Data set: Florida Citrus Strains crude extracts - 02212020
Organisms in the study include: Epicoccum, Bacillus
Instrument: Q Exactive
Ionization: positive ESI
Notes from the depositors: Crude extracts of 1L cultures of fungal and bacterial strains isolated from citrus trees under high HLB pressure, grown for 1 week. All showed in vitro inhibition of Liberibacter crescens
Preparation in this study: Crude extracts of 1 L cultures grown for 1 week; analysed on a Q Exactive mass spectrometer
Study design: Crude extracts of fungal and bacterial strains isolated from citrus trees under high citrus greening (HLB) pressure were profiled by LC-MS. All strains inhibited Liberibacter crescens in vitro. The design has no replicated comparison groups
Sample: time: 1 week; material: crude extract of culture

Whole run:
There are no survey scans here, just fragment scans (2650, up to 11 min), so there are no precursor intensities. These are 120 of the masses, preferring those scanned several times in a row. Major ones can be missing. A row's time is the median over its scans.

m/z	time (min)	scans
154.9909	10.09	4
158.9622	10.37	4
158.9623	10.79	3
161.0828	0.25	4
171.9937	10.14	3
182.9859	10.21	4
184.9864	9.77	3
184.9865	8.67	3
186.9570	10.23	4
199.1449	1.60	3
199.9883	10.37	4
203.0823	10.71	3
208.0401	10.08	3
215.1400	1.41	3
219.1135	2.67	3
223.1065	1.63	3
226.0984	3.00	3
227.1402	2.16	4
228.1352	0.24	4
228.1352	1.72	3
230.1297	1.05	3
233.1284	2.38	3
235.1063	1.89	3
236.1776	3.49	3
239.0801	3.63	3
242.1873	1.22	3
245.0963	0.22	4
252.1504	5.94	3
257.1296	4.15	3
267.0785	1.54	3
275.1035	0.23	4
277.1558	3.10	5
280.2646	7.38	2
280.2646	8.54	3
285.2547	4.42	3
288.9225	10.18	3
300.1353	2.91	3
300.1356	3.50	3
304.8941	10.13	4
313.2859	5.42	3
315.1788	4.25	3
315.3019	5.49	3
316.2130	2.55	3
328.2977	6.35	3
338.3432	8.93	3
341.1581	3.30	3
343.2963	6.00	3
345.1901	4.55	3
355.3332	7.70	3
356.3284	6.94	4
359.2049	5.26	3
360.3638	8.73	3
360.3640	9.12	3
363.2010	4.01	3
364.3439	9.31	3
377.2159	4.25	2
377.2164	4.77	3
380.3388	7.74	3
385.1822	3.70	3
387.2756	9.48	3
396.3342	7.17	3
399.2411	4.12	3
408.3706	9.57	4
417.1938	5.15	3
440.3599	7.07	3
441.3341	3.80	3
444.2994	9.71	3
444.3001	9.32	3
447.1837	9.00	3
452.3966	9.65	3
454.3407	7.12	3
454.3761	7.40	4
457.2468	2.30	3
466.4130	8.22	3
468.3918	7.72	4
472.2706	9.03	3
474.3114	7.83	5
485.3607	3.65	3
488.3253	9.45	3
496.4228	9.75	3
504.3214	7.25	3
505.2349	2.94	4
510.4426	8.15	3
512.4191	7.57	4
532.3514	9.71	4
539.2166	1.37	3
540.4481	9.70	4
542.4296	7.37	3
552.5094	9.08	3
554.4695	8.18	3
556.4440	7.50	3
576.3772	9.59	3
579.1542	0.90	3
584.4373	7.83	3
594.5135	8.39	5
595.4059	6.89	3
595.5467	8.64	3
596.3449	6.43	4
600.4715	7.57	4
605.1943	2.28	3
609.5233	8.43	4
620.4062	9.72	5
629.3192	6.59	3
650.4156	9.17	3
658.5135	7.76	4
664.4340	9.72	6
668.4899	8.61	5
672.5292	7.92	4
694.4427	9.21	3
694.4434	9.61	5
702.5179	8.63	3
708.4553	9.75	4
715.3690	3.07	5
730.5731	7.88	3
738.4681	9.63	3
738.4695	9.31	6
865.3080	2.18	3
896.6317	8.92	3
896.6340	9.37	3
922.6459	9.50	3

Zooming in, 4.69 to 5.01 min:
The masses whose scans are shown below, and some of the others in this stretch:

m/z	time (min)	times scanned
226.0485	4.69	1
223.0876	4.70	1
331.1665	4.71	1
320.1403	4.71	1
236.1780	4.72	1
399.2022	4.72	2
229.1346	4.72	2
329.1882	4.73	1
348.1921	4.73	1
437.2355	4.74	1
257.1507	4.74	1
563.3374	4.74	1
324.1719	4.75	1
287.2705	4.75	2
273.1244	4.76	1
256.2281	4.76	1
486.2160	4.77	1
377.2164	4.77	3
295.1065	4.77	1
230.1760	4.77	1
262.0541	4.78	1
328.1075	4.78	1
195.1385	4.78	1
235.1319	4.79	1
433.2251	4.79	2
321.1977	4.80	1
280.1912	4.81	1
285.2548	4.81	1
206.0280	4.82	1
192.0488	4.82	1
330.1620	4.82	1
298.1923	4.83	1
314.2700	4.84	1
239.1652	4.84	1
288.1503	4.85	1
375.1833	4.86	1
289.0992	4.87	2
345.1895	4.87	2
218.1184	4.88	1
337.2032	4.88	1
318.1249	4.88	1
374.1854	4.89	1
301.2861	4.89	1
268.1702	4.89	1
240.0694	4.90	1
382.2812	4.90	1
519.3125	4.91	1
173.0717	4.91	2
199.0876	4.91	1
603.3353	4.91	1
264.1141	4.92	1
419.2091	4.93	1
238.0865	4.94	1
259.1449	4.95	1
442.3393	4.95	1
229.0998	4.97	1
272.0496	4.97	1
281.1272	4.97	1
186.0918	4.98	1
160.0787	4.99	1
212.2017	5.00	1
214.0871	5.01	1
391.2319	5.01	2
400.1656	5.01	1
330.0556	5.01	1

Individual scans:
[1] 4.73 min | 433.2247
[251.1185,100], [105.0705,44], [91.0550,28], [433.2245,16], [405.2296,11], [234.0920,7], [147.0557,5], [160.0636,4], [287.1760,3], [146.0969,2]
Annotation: Ion formula probably C25H29N4O3+.
Peak formulas, by exact mass:
m/z 91.0550 C7H7+
m/z 105.0705 C8H9+
m/z 147.0557 C8H7N2O+
m/z 234.0920 C16H12NO+
m/z 251.1185 C16H15N2O+
m/z 405.2296 C24H29N4O2+ loss of CO
m/z 433.2245 C25H29N4O3+ (precursor)

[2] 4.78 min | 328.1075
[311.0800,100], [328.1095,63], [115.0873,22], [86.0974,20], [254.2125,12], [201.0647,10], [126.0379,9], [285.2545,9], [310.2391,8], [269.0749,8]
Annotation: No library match. Formula candidates: C18H15N3NaO2+, score 0.13. Low-mass fragments fit 115.0873 C5H11N2O+, 86.0974 C5H12N+. Commonly read as 86.0974 (leucine or isoleucine immonium), though other structures fit.

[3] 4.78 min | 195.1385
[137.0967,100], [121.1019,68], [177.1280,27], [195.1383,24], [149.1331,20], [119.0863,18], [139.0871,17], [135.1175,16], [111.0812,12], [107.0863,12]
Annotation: The ion is C12H19O2+.
Peak formulas, by exact mass:
m/z 107.0863 C8H11+ loss of C4H8O2
m/z 111.0812 C7H11O+ loss of C5H8O
m/z 119.0863 C9H11+ loss of C3H8O2
m/z 121.1019 C9H13+ loss of C3H6O2
m/z 135.1175 C10H15+ loss of C2H4O2
m/z 137.0967 C9H13O+ loss of C3H6O
m/z 149.1331 C11H17+ loss of CH2O2
m/z 177.1280 C12H17O+ loss of H2O
m/z 195.1383 C12H19O2+ (precursor)

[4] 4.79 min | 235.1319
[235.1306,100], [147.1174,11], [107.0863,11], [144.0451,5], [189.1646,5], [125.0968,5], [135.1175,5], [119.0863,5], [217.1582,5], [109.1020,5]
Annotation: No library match. No confident formula. Low-mass fragments fit 147.1174 C11H15+, 135.1175 C10H15+, 125.0968 C8H13O+, 119.0863 C9H11+, 109.1020 C8H13+, 107.0863 C8H11+.

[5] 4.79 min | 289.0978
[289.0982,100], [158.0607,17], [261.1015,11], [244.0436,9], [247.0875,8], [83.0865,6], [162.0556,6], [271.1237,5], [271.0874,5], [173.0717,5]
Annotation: Ion formula probably C18H13N2O2+.

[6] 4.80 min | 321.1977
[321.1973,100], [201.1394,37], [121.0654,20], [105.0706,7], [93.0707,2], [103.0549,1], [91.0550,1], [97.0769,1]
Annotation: The ion is C21H25N2O+.
Peak formulas, by exact mass:
m/z 93.0707 C7H9+
m/z 105.0706 C8H9+
m/z 121.0654 C8H9O+
m/z 201.1394 C13H17N2+
m/z 321.1973 C21H25N2O+ (precursor)

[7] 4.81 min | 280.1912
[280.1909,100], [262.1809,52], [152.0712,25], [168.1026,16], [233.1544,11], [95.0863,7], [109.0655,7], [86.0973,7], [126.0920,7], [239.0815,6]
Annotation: C16H26NO3+; most likely C16H25NO3 as [M+H]+. No structure assigned.
Peak formulas, by exact mass:
m/z 86.0973 C5H12N+
m/z 95.0863 C7H11+
m/z 109.0655 C7H9O+
m/z 126.0920 C7H12NO+
m/z 152.0712 C8H10NO2+
m/z 168.1026 C9H14NO2+
m/z 233.1544 C15H21O2+ loss of CH5NO
m/z 262.1809 C16H24NO2+ loss of H2O
m/z 280.1909 C16H26NO3+ (precursor)

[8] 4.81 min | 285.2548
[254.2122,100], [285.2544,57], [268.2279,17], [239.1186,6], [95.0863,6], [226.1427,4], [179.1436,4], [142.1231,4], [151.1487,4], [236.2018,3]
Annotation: C16H33N2O2+; most likely C16H32N2O2 as [M+H]+. No structure assigned.
Peak formulas, by exact mass:
m/z 95.0863 C7H11+
m/z 254.2122 C15H28NO2+ loss of CH5N
m/z 268.2279 C16H30NO2+ loss of NH3
m/z 285.2544 C16H33N2O2+ (precursor)

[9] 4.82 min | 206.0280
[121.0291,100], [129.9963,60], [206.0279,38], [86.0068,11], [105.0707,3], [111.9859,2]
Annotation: C10H8NO2S+; most likely C10H7NO2S as [M+H]+. No structure assigned.
Peak formulas, by exact mass:
m/z 86.0068 C3H4NS+
m/z 121.0291 C7H5O2+ loss of C3H3NS
m/z 129.9963 C4H4NO2S+ loss of C6H4
m/z 206.0279 C10H8NO2S+ (precursor)
Candidates for C10H7NO2S [M+H]+, with the chance of each:
(4-hydroxyphenyl)-(1,3-thiazol-2-yl)methanone, O=C(c1ccc(O)cc1)c1nccs1 (0.44)
(2-hydroxyphenyl)-(1,3-thiazol-2-yl)methanone, O=C(c1nccs1)c1ccccc1O (0.32)
something else (0.24)

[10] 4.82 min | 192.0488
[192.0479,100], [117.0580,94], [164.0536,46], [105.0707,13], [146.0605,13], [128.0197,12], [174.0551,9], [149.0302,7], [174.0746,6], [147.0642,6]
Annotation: C10H10NOS+; most likely C10H9NOS as [M+H]+. No structure assigned. Class: Indoles and derivatives.
Peak formulas, by exact mass:
m/z 105.0707 C8H9+ loss of C2HNOS
m/z 117.0580 C8H7N+•
m/z 146.0605 C9H8NO+ loss of CH2S
m/z 164.0536 C9H10NS+ loss of CO
m/z 192.0479 C10H10NOS+ (precursor)
Candidates for C10H9NOS [M+H]+, with the chance of each:
Brassicanal A, CSc1[nH]c2ccccc2c1C=O (0.19)
5-methylsulfanyl-1H-indole-3-carbaldehyde, CSc1ccc2[nH]cc(C=O)c2c1 (0.11)
something else (0.70)

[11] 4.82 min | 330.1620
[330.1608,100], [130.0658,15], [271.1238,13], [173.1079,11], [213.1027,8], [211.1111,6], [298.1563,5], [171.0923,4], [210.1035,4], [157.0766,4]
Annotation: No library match. Formula candidates: C21H20N3O+, score 0.31. Low-mass fragments fit 171.0923 C11H11N2+, 157.0766 C10H9N2+, 130.0658 C9H8N+. Commonly read as 130.0658 (indole methylene), though other structures fit.

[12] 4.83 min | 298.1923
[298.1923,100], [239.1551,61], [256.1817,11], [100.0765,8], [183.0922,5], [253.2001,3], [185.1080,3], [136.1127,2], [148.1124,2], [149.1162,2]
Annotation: C18H24N3O+; most likely C18H23N3O as [M+H]+. No structure assigned.
Peak formulas, by exact mass:
m/z 100.0765 C5H10NO+
m/z 183.0922 C12H11N2+
m/z 185.1080 C12H13N2+
m/z 239.1551 C16H19N2+ loss of C2H5NO
m/z 256.1817 C16H22N3+ loss of C2H2O
m/z 298.1923 C18H24N3O+ (precursor)

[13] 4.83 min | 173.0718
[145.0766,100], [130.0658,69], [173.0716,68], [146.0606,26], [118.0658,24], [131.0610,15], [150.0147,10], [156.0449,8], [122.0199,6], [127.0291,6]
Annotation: The ion is C10H9N2O+.
Peak formulas, by exact mass:
m/z 118.0658 C8H8N+ loss of C2HNO
m/z 130.0658 C9H8N+ loss of HNCO
m/z 131.0610 C8H7N2+ loss of C2H2O
m/z 145.0766 C9H9N2+ loss of CO
m/z 146.0606 C9H8NO+ loss of HCN
m/z 156.0449 C10H6NO+ loss of NH3
m/z 173.0716 C10H9N2O+ (precursor)

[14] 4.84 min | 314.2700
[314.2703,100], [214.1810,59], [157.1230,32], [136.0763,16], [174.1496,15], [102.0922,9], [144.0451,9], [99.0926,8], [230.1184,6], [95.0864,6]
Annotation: C18H36NO3+; most likely C18H35NO3 as [M+H]+. No structure assigned.
Peak formulas, by exact mass:
m/z 95.0864 C7H11+
m/z 102.0922 C5H12NO+
m/z 136.0763 C8H10NO+
m/z 157.1230 C9H17O2+
m/z 174.1496 C9H20NO2+
m/z 214.1810 C12H24NO2+
m/z 314.2703 C18H36NO3+ (precursor)

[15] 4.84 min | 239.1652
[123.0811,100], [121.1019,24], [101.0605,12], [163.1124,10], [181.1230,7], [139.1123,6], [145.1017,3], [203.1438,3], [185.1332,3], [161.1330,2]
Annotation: The ion is C14H23O3+.
Peak formulas, by exact mass:
m/z 101.0605 C5H9O2+
m/z 121.1019 C9H13+
m/z 123.0811 C8H11O+
m/z 139.1123 C9H15O+
m/z 163.1124 C11H15O+ loss of C3H8O2
m/z 181.1230 C11H17O2+ loss of C3H6O

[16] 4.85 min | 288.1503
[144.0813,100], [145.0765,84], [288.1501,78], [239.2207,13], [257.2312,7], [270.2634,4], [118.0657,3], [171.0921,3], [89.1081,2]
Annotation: C19H18N3+; most likely C19H17N3 as [M+H]+. No structure assigned.
Peak formulas, by exact mass:
m/z 144.0813 C10H10N+
m/z 145.0765 C9H9N2+
m/z 288.1501 C19H18N3+ (precursor)

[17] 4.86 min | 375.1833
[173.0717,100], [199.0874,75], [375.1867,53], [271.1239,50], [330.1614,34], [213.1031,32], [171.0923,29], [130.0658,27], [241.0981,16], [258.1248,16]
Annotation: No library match. Formula candidates: C22H23N4O2+, score 0.80. Top candidate: [M+H]+ of C22H22N4O2. Under C22H23N4O2+: assigned product ions: 330.1614 C21H20N3O+, 271.1239 C19H15N2+, 258.1248 C14H16N3O2+, 241.0981 C14H13N2O2+, 213.1031 C13H13N2O+, 199.0874 C12H11N2O+, 173.0717 C10H9N2O+, 171.0923 C11H11N2+, 130.0658 C9H8N+. Precursor loses CH3NO to 330.1614.

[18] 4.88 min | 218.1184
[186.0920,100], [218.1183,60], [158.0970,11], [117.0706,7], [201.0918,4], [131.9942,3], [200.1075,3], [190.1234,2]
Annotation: C13H16NO2+; most likely C13H15NO2 as [M+H]+. No structure assigned.
Peak formulas, by exact mass:
m/z 117.0706 C9H9+
m/z 158.0970 C11H12N+ loss of C2H4O2
m/z 186.0920 C12H12NO+ loss of CH4O
m/z 218.1183 C13H16NO2+ (precursor)

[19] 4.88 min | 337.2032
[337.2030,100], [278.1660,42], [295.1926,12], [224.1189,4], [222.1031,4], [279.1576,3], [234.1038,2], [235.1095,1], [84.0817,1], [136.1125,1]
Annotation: Ion formula probably C20H25N4O+.
Peak formulas, by exact mass:
m/z 222.1031 C14H12N3+
m/z 224.1189 C14H14N3+
m/z 234.1038 C15H12N3+
m/z 278.1660 C18H20N3+ loss of C2H5NO
m/z 295.1926 C18H23N4+ loss of C2H2O
m/z 337.2030 C20H25N4O+ (precursor)

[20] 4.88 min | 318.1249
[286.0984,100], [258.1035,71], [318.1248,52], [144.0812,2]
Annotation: Ion formula probably C19H16N3O2+.
Peak formulas, by exact mass:
m/z 258.1035 C17H12N3+ loss of C2H4O2
m/z 286.0984 C18H12N3O+ loss of CH4O
m/z 318.1248 C19H16N3O2+ (precursor)

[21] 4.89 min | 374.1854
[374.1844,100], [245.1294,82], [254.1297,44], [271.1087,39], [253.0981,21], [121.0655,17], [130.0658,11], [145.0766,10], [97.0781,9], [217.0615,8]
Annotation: Ion formula probably C21H25N3NaO2+.
Peak formulas, by exact mass:
m/z 121.0655 C8H9O+
m/z 130.0658 C9H8N+
m/z 145.0766 C9H9N2+
m/z 245.1294 C14H17N2O2+
m/z 253.0981 C15H13N2O2+
m/z 254.1297 C15H16N3O+
m/z 271.1087 C16H14N3Na+•
m/z 374.1844 C21H25N3NaO2+ (precursor)

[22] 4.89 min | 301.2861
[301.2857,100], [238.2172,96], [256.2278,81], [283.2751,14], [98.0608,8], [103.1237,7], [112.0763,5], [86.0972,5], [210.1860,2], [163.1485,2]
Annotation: C17H37N2O2+; most likely C17H36N2O2 as [M+H]+. No structure assigned.
Peak formulas, by exact mass:
m/z 86.0972 C5H12N+
m/z 98.0608 C5H8NO+
m/z 103.1237 C5H15N2+
m/z 112.0763 C6H10NO+
m/z 238.2172 C15H28NO+
m/z 256.2278 C15H30NO2+ loss of C2H7N
m/z 283.2751 C17H35N2O+ loss of H2O
m/z 301.2857 C17H37N2O2+ (precursor)

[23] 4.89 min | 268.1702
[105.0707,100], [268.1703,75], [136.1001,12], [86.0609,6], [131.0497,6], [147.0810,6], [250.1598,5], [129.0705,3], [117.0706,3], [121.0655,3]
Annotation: The ion is C18H22NO+.
Peak formulas, by exact mass:
m/z 86.0609 C4H8NO+
m/z 105.0707 C8H9+
m/z 131.0497 C9H7O+
m/z 147.0810 C10H11O+
m/z 250.1598 C18H20N+ loss of H2O
m/z 268.1703 C18H22NO+ (precursor)

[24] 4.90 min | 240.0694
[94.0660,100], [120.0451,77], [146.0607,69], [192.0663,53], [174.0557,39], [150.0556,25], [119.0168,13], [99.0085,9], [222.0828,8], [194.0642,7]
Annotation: Tentatively Thiobutacin, CSC(CC(=O)c1ccccc1N)C(=O)O (C11H13NO3S, [M+H]+).
Peak formulas, by exact mass:
m/z 94.0660 C6H8N+
m/z 99.0085 C4H3O3+
m/z 119.0168 C4H7O2S+
m/z 120.0451 C7H6NO+
m/z 146.0607 C9H8NO+ loss of C2H6O2S
m/z 150.0556 C8H8NO2+ loss of C3H6OS
m/z 174.0557 C10H8NO2+
m/z 192.0663 C10H10NO3+ loss of CH4S
m/z 194.0642 C10H12NOS+ loss of CH2O2
Candidates for C11H13NO3S [M+H]+, with the chance of each:
Thiobutacin, CSC(CC(=O)c1ccccc1N)C(=O)O (0.67)
4-anilino-2-methylsulfanyl-4-oxobutanoic acid, CSC(CC(=O)Nc1ccccc1)C(=O)O (0.06)
something else (0.27)

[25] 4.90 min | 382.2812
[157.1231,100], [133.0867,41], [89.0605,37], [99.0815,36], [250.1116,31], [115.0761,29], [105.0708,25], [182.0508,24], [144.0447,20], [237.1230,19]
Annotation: Ion formula probably C18H40NO7+.
Peak formulas, by exact mass:
m/z 89.0605 C4H9O2+
m/z 99.0815 C6H11O+
m/z 105.0708 C8H9+
m/z 115.0761 C6H11O2+
m/z 133.0867 C6H13O3+
m/z 157.1231 C9H17O2+

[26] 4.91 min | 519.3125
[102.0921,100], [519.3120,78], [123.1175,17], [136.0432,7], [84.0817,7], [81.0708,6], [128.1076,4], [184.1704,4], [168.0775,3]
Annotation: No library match. Formula candidates: C25H47N2O7S+, score 0.20. Low-mass fragments fit 123.1175 C9H15+, 102.0921 C5H12NO+, 84.0817 C5H10N+, 81.0708 C6H9+.

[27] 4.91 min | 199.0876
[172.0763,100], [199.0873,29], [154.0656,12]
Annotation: C12H11N2O+; most likely C12H10N2O as [M+H]+. No structure assigned.
Peak formulas, by exact mass:
m/z 154.0656 C11H8N+ loss of CH3NO
m/z 172.0763 C11H10NO+ loss of HCN
m/z 199.0873 C12H11N2O+ (precursor)
Candidates for C12H10N2O [M+H]+, with the chance of each:
4-phenylpyridine-2-carboxamide, NC(=O)c1cc(-c2ccccc2)ccn1 (0.15)
6-phenylpyridine-2-carboxamide, NC(=O)c1cccc(-c2ccccc2)n1 (0.10)
5-phenylpyridine-2-carboxamide, NC(=O)c1ccc(-c2ccccc2)cn1 (0.09)
something else (0.66)

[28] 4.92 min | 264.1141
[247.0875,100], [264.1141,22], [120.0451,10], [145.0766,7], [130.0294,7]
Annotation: C16H14N3O+; most likely C16H13N3O as [M+H]+. No structure assigned. Class: Diazanaphthalenes.
Peak formulas, by exact mass:
m/z 120.0451 C7H6NO+
m/z 145.0766 C9H9N2+
m/z 247.0875 C16H11N2O+ loss of NH3
m/z 264.1141 C16H14N3O+ (precursor)
Candidates for C16H13N3O [M+H]+, with the chance of each:
2-(1H-indol-3-yl)-2,3-dihydro-1H-quinazolin-4-one, O=C1NC(c2c[nH]c3ccccc23)Nc2ccccc21 (0.27)
2-(1H-indol-6-yl)-2,3-dihydro-1H-quinazolin-4-one, O=C1NC(c2ccc3cc[nH]c3c2)Nc2ccccc21 (0.08)
2-(1H-indol-5-yl)-2,3-dihydro-1H-quinazolin-4-one, O=C1NC(c2ccc3[nH]ccc3c2)Nc2ccccc21 (0.03)
something else (0.62)

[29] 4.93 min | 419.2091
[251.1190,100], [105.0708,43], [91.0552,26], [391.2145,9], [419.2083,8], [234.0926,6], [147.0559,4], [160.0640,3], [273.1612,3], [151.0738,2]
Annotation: Ion formula probably C24H27N4O3+.
Peak formulas, by exact mass:
m/z 91.0552 C7H7+
m/z 105.0708 C8H9+
m/z 147.0559 C8H7N2O+
m/z 234.0926 C16H12NO+
m/z 251.1190 C16H15N2O+
m/z 391.2145 C23H27N4O2+ loss of CO
m/z 419.2083 C24H27N4O3+ (precursor)

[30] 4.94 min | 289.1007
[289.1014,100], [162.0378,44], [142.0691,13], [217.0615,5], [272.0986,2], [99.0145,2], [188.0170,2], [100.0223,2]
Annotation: Ion formula probably C18H18KO+. Another ion of the same compound would help confirm this.

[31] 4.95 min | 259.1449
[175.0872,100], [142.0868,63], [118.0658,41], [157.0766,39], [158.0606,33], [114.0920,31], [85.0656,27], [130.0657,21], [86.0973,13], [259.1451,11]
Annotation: C15H19N2O2+; most likely C15H18N2O2 as [M+H]+. No structure assigned. Class: Indoles and derivatives.
Peak formulas, by exact mass:
m/z 85.0656 C5H9O+
m/z 86.0973 C5H12N+
m/z 114.0920 C6H12NO+
m/z 118.0658 C8H8N+
m/z 130.0657 C9H8N+
m/z 142.0868 C7H12NO2+
m/z 157.0766 C10H9N2+
m/z 158.0606 C10H8NO+
m/z 175.0872 C10H11N2O+ loss of C5H8O
m/z 259.1451 C15H19N2O2+ (precursor)

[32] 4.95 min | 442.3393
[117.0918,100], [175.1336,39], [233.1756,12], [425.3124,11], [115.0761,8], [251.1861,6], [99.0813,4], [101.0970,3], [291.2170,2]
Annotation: [M+NH4]+ of C21H44O8, probably PPG (7), CC(O)COC(C)COC(C)COC(C)COC(C)COC(C)COC(C)CO.
Peak formulas, by exact mass:
m/z 115.0761 C6H11O2+
m/z 117.0918 C6H13O2+
m/z 175.1336 C9H19O3+
m/z 233.1756 C12H25O4+
m/z 251.1861 C12H27O5+
m/z 425.3124 C21H45O8+ loss of NH3
Candidates for C21H44O8 [M+NH4]+, with the chance of each:
PPG (7), CC(O)COC(C)COC(C)COC(C)COC(C)COC(C)COC(C)CO (0.76)
CC(O)COCC(C)OCC(C)OCC(C)OCC(C)OCC(C)OCC(C)O (0.04)
something else (0.20)

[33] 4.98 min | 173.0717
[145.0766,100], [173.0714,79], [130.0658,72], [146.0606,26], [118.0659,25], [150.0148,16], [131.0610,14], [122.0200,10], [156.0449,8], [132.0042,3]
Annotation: The ion is C10H9N2O+.
Peak formulas, by exact mass:
m/z 118.0659 C8H8N+ loss of C2HNO
m/z 130.0658 C9H8N+ loss of HNCO
m/z 131.0610 C8H7N2+ loss of C2H2O
m/z 145.0766 C9H9N2+ loss of CO
m/z 146.0606 C9H8NO+ loss of HCN
m/z 156.0449 C10H6NO+ loss of NH3
m/z 173.0714 C10H9N2O+ (precursor)

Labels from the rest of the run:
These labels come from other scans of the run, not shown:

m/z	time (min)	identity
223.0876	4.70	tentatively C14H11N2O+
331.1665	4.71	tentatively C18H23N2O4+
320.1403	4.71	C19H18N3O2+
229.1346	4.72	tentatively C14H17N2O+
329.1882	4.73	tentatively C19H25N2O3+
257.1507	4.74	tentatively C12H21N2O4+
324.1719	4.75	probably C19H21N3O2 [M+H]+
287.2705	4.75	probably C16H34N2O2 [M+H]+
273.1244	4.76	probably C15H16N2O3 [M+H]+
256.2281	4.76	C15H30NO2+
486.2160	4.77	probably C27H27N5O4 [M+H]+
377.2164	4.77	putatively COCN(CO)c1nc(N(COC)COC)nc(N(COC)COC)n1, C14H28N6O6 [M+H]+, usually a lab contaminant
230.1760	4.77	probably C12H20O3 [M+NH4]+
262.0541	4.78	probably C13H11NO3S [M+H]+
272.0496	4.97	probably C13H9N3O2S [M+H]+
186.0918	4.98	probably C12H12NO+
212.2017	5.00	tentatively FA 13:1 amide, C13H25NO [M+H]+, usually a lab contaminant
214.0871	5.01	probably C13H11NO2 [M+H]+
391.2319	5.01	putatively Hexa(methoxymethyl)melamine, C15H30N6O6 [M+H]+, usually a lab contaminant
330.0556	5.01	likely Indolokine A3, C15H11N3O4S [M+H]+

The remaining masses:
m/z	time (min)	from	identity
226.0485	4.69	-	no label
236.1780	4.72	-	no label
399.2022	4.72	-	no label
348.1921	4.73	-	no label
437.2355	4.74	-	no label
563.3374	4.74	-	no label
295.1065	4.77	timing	probably [M+Na]+ of the molecule that gives 273.1244 (C15H16N2O3)
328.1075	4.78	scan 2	no label
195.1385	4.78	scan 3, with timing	probably [M+H-H2O]+ of the molecule that gives 230.1760 (C12H20O3)
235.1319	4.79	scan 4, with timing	probably [M+Na]+ of the molecule that gives 230.1760 (C12H20O3)
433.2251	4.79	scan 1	tentatively C25H29N4O3+
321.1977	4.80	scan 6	C21H25N2O+
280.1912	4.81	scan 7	probably C16H25NO3 [M+H]+
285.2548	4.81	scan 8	probably C16H32N2O2 [M+H]+
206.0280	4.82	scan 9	probably C10H7NO2S [M+H]+
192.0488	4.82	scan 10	probably C10H9NOS [M+H]+
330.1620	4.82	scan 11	no label
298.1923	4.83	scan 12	probably C18H23N3O [M+H]+
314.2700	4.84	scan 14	probably C18H35NO3 [M+H]+
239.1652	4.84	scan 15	C14H23O3+
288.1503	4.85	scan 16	probably C19H17N3 [M+H]+
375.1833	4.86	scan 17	no label
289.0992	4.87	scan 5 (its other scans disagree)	tentatively C18H13N2O2+
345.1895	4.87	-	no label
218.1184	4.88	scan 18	probably C13H15NO2 [M+H]+
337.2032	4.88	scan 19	tentatively C20H25N4O+
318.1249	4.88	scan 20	tentatively C19H16N3O2+
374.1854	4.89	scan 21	tentatively C21H25N3NaO2+
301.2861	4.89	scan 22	probably C17H36N2O2 [M+H]+
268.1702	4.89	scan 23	C18H22NO+
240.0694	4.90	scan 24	tentatively Thiobutacin, C11H13NO3S [M+H]+
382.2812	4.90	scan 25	tentatively C18H40NO7+
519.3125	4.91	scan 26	no label
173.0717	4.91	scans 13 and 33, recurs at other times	C10H9N2O+ (perhaps background, or a peak's tail)
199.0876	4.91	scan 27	probably C12H10N2O [M+H]+
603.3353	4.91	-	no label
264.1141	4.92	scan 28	probably C16H13N3O [M+H]+
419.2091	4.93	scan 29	tentatively C24H27N4O3+
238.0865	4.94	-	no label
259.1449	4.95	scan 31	probably C15H18N2O2 [M+H]+
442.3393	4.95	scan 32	likely PPG (7), C21H44O8 [M+NH4]+, usually a lab contaminant
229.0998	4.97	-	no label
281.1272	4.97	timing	probably [M+Na]+ of the molecule that gives 259.1449 (C15H18N2O2)
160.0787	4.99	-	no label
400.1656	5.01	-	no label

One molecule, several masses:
- At 4.76 min, 2 masses probably come from one molecule, C15H16N2O3: 273.1244 [M+H]+ and 295.1065 [M+Na]+.
- At 4.77 min, 3 masses probably come from one molecule, C12H20O3: 230.1760 [M+NH4]+, 235.1319 [M+Na]+ and 195.1385 [M+H-H2O]+.
- At 4.95 min, 2 masses probably come from one molecule, C15H18N2O2: 259.1449 [M+H]+ and 281.1272 [M+Na]+.